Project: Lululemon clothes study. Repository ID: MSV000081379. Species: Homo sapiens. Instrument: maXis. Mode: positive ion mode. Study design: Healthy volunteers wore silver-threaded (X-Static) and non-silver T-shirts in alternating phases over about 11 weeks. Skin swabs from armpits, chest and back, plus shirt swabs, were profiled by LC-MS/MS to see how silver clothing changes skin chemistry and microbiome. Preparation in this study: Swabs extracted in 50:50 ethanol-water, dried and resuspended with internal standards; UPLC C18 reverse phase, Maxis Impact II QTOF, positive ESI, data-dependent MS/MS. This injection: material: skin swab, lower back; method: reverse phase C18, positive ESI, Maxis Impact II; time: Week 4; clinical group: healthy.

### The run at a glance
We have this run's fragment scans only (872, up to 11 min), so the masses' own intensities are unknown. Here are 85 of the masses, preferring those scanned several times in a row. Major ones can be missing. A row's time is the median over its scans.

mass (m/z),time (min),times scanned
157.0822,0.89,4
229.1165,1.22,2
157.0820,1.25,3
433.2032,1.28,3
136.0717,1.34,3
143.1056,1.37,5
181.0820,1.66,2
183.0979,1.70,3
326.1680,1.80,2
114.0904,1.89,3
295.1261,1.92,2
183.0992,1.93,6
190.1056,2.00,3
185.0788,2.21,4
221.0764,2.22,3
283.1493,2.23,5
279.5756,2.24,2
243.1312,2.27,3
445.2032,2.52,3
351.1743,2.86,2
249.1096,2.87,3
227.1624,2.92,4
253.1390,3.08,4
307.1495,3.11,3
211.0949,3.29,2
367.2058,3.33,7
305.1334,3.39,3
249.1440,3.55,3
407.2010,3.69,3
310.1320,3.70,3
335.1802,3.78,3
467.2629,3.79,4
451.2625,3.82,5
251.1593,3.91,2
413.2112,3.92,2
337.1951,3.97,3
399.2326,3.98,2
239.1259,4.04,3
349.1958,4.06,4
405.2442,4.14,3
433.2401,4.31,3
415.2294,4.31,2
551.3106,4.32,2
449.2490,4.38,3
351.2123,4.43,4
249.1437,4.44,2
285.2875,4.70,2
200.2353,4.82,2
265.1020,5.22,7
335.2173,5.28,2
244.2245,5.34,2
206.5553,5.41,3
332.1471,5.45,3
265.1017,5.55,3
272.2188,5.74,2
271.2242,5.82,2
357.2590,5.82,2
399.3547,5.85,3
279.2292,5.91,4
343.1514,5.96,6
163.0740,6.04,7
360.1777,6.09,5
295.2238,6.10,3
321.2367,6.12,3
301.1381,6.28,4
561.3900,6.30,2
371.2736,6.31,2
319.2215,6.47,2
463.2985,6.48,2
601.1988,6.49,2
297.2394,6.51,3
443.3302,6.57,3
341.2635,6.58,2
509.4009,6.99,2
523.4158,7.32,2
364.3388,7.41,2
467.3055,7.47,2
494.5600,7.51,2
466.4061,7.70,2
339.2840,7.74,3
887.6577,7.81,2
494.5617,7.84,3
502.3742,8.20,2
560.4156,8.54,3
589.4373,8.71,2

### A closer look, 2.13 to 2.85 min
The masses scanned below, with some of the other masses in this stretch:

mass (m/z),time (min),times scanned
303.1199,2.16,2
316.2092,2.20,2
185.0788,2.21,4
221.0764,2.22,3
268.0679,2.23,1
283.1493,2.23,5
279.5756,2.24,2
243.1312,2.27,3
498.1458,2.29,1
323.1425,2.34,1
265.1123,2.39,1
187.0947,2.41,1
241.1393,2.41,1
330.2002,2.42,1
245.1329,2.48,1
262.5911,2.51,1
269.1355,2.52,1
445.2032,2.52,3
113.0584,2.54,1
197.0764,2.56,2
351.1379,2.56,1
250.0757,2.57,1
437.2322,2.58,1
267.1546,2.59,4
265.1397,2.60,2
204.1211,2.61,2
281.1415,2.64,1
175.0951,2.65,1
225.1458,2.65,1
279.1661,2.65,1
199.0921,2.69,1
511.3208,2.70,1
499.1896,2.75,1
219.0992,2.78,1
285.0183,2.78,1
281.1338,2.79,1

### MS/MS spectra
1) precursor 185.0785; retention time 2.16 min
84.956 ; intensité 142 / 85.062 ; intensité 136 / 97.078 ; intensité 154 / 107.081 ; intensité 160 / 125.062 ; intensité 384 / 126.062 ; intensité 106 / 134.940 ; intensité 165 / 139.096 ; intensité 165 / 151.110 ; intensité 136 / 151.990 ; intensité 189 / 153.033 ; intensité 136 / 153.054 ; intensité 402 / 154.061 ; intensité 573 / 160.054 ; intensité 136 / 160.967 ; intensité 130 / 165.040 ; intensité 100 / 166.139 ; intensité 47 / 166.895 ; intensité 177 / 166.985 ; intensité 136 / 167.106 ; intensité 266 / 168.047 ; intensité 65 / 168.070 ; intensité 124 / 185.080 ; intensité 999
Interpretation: The ion is C9H13O4+. This scan alone may not settle the call.

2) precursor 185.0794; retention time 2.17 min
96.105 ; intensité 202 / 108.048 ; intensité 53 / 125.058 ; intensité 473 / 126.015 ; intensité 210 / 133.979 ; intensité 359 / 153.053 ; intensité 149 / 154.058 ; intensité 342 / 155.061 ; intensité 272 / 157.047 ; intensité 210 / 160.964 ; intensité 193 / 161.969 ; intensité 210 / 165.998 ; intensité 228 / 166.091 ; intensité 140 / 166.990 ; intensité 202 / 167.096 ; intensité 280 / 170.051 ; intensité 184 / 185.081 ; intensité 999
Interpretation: The ion is C9H13O4+. This scan alone may not settle the call. Much of the strong signal is not assigned to this ion.

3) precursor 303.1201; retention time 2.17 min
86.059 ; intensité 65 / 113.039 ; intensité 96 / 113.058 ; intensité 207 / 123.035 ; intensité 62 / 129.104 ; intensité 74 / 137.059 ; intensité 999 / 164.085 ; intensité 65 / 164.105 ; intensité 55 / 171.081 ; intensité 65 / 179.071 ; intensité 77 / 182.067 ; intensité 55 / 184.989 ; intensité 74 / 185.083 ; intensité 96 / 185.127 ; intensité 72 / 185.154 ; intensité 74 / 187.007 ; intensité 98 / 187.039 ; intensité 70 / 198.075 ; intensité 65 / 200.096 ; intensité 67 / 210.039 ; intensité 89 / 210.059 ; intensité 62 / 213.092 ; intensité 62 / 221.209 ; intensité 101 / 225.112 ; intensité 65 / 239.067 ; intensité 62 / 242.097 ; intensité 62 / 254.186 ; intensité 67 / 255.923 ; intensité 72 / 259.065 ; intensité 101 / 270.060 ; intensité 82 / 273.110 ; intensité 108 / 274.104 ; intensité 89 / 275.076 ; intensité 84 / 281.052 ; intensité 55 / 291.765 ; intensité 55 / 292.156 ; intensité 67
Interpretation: The ion is C17H19O5+. This scan alone may not settle the call. (p = 0.91).
Peaks:
- 273.110 C16H17O4+ loss of CH2O
- 213.092 C14H13O2+ loss of C3H6O3
- 187.039 C11H7O3+ loss of C6H12O2
- 185.083 C9H13O4+ loss of C8H6O
- 179.071 C10H11O3+ loss of C7H8O2
- 171.081 C12H11O+ loss of C5H8O4
- 137.059 C8H9O2+ loss of C9H10O3
- 113.058 C6H9O2+ loss of C11H10O3
- 113.039 C9H5+ loss of C8H14O5

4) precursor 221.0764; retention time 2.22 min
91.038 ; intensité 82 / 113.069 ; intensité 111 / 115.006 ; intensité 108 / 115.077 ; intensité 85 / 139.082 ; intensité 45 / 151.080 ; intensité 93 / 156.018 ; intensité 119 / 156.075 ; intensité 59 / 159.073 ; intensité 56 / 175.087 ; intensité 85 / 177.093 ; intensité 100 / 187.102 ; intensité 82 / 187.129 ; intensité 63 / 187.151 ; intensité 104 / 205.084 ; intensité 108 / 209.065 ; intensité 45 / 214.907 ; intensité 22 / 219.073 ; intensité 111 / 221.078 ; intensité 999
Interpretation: The ion is C10H14NaO4+. Another ion of the same compound would help confirm this.

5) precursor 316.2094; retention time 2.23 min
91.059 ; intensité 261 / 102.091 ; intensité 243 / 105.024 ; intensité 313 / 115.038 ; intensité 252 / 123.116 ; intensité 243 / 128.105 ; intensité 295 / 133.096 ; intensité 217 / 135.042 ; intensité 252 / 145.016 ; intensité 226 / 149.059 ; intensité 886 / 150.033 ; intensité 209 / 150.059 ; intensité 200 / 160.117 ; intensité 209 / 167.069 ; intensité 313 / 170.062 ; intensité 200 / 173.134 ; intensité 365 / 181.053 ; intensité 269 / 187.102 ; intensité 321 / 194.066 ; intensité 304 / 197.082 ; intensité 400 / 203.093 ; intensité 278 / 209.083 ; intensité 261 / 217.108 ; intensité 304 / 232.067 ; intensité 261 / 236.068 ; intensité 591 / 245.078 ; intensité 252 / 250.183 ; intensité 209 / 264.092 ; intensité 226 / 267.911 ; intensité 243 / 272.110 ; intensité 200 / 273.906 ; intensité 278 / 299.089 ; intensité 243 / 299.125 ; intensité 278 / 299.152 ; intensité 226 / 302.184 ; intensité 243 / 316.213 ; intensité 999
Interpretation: Ion formula probably C16H30NO5+. This scan alone may not settle the call. Much of the strong signal is not assigned to this ion.

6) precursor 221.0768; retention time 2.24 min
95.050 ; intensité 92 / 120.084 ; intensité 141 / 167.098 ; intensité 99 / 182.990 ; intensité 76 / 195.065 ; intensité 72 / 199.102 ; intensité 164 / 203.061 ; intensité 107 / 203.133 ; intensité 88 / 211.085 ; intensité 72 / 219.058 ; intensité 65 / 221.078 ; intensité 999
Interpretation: The ion is C10H14NaO4+. Another ion of the same compound would help confirm this.

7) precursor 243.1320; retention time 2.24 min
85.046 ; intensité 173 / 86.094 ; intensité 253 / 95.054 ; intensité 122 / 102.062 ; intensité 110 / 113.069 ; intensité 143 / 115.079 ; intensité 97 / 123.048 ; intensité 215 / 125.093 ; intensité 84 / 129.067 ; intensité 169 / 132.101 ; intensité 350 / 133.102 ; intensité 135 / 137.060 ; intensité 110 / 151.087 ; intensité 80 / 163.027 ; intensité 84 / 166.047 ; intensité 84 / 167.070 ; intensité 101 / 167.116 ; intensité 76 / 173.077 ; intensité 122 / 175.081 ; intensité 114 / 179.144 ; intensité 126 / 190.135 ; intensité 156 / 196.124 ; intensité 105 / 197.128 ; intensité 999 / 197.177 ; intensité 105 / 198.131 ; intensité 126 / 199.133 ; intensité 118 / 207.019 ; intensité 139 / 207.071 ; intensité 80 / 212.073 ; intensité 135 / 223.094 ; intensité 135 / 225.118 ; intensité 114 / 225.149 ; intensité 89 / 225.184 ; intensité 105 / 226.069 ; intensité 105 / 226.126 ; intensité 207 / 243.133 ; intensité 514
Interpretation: C11H19N2O4+; most likely C11H18N2O4 as [M+H]+. No structure assigned.

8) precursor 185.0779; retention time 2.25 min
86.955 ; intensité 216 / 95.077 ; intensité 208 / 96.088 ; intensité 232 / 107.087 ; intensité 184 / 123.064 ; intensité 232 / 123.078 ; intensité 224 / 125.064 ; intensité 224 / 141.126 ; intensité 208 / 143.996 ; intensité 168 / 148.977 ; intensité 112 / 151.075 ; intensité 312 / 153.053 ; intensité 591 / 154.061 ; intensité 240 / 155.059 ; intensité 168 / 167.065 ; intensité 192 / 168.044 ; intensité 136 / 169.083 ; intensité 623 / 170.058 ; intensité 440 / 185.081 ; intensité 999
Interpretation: Neutral losses: CH4O to 153.053. Low-mass fragments fit 107.087 C8H11+. Formula: undetermined. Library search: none.

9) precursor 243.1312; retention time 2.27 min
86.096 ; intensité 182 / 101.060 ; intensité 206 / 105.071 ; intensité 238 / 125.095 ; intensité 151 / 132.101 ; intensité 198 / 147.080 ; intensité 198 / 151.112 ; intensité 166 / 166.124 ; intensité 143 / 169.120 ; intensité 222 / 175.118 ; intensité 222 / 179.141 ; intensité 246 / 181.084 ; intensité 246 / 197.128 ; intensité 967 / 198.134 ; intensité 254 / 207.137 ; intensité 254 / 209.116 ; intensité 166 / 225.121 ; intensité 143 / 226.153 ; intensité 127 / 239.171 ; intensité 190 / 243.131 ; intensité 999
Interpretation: Neutral losses: H2O to 225.121, CH2O2 to 197.128. Low-mass fragments fit 86.096 C5H12N+. Commonly read as 86.096 (leucine or isoleucine immonium), though other structures fit. Formula candidates: C11H19N2O4+, score 0.38. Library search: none.

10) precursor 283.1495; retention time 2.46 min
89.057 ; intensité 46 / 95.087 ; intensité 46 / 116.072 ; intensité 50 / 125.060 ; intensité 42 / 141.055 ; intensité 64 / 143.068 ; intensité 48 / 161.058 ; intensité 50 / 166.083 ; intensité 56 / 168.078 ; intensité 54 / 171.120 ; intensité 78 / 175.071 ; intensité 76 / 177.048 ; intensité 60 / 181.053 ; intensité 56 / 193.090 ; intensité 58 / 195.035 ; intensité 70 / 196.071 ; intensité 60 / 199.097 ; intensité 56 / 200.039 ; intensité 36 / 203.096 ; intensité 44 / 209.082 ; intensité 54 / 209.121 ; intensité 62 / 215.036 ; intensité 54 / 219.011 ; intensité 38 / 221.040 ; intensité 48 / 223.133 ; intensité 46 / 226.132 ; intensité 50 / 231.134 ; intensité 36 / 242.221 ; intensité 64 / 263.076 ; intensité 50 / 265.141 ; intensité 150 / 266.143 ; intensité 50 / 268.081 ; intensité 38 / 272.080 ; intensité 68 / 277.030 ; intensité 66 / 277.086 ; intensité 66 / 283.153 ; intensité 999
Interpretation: Neutral losses: H2O to 265.141. Low-mass fragments fit 116.072 C5H10NO2+, 95.087 C7H11+. Formula: undetermined. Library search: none.

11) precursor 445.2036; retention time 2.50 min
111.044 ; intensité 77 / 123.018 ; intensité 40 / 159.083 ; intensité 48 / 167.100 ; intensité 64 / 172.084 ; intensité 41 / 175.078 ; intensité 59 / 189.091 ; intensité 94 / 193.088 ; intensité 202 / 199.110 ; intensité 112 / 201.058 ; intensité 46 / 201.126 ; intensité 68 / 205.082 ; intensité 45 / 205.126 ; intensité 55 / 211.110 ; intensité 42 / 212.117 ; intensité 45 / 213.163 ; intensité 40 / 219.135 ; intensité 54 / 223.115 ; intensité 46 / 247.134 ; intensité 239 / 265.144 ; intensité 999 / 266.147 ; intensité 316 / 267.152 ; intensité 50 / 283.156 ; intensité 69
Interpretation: [M+H]+ of C21H32O10; a weak lead is dihydrophaseic acid 4-O-glucoside, CC(C=CC1(O)C2(C)COC1(C)CC(OC1OC(CO)C(O)C(O)C1O)C2)=CC(=O)O or something close to it. (p = 0.67). Likely class: Prenol lipids.
Peaks:
- 283.156 C15H23O5+ loss of C6H10O5
- 265.144 C15H21O4+ loss of C6H12O6
- 247.134 C15H19O3+ loss of C6H14O7
- 223.115 C9H19O6+
- 213.163 C16H21+
- 211.110 C15H15O+
- 201.126 C14H17O+
- 199.110 C14H15O+
- 193.088 C11H13O3+
- 189.091 C12H13O2+
- 111.044 C6H7O2+

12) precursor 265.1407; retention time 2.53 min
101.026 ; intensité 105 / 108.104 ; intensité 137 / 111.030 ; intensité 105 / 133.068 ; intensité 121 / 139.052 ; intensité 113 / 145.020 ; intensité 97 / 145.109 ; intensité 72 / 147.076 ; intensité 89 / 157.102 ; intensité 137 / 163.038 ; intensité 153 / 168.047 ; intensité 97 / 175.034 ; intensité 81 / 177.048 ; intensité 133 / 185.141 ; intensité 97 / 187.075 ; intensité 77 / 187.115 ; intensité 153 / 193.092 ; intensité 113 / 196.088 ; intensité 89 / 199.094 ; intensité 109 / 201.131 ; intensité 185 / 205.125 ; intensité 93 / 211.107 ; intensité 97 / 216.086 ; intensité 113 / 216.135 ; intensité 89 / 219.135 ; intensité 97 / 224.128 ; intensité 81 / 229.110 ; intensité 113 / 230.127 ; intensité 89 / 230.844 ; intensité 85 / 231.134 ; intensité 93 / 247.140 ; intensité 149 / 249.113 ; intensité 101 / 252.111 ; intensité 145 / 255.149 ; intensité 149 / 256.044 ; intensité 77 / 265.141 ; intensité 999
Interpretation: Ion formula probably C15H21O4+. This scan alone may not settle the call. Much of the strong signal is not assigned to this ion.

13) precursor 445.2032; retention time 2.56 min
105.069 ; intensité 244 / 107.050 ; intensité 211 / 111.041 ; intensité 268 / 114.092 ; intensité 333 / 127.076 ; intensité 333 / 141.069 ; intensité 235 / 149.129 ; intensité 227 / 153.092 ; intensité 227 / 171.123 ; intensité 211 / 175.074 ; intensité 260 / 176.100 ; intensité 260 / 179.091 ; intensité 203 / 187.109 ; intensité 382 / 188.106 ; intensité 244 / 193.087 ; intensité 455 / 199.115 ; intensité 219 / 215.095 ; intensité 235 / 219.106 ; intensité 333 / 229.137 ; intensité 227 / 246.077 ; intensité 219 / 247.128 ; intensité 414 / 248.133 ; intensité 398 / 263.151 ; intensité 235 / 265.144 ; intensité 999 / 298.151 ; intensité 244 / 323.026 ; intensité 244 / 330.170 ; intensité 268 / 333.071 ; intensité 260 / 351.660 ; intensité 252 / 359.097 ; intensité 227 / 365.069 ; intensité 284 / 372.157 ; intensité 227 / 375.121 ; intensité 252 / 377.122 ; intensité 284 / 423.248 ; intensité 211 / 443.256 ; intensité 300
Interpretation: The ion is C21H33O10+. This scan alone may not settle the call. Much of the strong signal is not assigned to this ion.

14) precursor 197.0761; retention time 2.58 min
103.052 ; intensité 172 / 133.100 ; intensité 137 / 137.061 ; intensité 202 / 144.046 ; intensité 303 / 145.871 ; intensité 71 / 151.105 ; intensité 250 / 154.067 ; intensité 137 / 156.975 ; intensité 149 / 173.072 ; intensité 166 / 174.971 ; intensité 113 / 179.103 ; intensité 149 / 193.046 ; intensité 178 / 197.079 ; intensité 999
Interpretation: Ion formula probably C8H14NaO4+. This scan alone may not settle the call.

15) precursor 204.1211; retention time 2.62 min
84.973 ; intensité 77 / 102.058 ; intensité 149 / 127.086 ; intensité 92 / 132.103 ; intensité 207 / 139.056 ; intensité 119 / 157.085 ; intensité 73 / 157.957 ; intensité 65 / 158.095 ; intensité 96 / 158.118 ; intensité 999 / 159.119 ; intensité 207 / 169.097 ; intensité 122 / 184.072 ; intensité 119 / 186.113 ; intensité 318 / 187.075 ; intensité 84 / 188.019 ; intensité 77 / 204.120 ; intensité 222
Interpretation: Ion formula probably C9H18NO4+. (p = 0.71). Likely class: Carboxylic acids and derivatives.
Peaks:
- 186.113 C9H16NO3+ loss of H2O
- 158.118 C8H16NO2+ loss of CH2O2
- 157.085 C8H13O3+ loss of CH5NO
- 132.103 C6H14NO2+ loss of C3H4O2

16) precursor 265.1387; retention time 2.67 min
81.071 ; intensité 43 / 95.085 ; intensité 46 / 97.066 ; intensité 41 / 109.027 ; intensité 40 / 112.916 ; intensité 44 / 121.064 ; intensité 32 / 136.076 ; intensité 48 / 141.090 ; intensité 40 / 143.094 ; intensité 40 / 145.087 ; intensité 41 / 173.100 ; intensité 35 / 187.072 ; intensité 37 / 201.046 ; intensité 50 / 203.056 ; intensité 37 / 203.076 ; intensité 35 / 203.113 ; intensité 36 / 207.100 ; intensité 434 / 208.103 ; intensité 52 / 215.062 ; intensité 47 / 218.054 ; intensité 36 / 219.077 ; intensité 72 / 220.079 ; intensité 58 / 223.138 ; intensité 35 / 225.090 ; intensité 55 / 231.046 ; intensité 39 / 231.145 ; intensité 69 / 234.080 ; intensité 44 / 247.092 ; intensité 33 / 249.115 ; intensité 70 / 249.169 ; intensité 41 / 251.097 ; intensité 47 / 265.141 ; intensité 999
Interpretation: Low-mass fragments fit 97.066 C6H9O+, 81.071 C6H9+. Formula candidates: C10H21N2O6+, score 0.11. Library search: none.

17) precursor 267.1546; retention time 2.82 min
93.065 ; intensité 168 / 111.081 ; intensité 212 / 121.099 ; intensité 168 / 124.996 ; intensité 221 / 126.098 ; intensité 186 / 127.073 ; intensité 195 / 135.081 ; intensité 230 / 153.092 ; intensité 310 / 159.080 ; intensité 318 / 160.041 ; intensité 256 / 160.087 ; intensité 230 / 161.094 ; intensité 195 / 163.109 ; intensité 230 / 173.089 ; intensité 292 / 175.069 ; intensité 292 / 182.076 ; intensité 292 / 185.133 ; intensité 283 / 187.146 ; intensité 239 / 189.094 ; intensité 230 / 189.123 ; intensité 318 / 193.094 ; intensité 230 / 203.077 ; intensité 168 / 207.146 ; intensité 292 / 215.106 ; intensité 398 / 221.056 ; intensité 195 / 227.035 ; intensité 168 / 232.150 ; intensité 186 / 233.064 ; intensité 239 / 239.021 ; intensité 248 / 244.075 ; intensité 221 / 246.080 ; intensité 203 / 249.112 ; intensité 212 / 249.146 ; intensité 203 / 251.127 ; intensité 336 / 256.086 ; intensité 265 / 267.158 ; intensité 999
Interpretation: Ion formula probably C13H24NaO4+. This scan alone may not settle the call.

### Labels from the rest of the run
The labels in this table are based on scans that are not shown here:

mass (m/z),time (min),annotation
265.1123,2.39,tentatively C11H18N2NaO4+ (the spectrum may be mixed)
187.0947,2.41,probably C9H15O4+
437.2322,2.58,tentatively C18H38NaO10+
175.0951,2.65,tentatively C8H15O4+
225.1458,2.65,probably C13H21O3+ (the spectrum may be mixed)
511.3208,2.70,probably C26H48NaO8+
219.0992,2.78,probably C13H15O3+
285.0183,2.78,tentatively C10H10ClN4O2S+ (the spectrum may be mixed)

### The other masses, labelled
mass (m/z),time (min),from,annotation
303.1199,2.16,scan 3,probably C17H19O5+
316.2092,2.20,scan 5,tentatively C16H30NO5+ (the spectrum may be mixed)
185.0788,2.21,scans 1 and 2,probably C9H13O4+
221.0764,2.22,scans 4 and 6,probably C10H14NaO4+
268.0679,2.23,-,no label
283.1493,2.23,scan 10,no label
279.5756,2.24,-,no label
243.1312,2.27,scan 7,probably C11H18N2O4 [M+H]+
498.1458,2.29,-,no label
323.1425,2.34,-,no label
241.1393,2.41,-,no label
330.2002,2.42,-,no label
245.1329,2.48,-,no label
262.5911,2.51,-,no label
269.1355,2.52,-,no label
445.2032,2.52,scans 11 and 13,"tentatively dihydrophaseic acid 4-O-glucoside or an isomer, C21H32O10 [M+H]+"
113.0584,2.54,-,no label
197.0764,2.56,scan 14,tentatively C8H14NaO4+
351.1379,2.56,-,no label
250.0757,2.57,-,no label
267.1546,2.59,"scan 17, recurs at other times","tentatively C13H24NaO4+ (perhaps background, or a peak's tail)"
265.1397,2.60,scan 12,tentatively C15H21O4+ (the spectrum may be mixed)
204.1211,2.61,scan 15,tentatively C9H18NO4+
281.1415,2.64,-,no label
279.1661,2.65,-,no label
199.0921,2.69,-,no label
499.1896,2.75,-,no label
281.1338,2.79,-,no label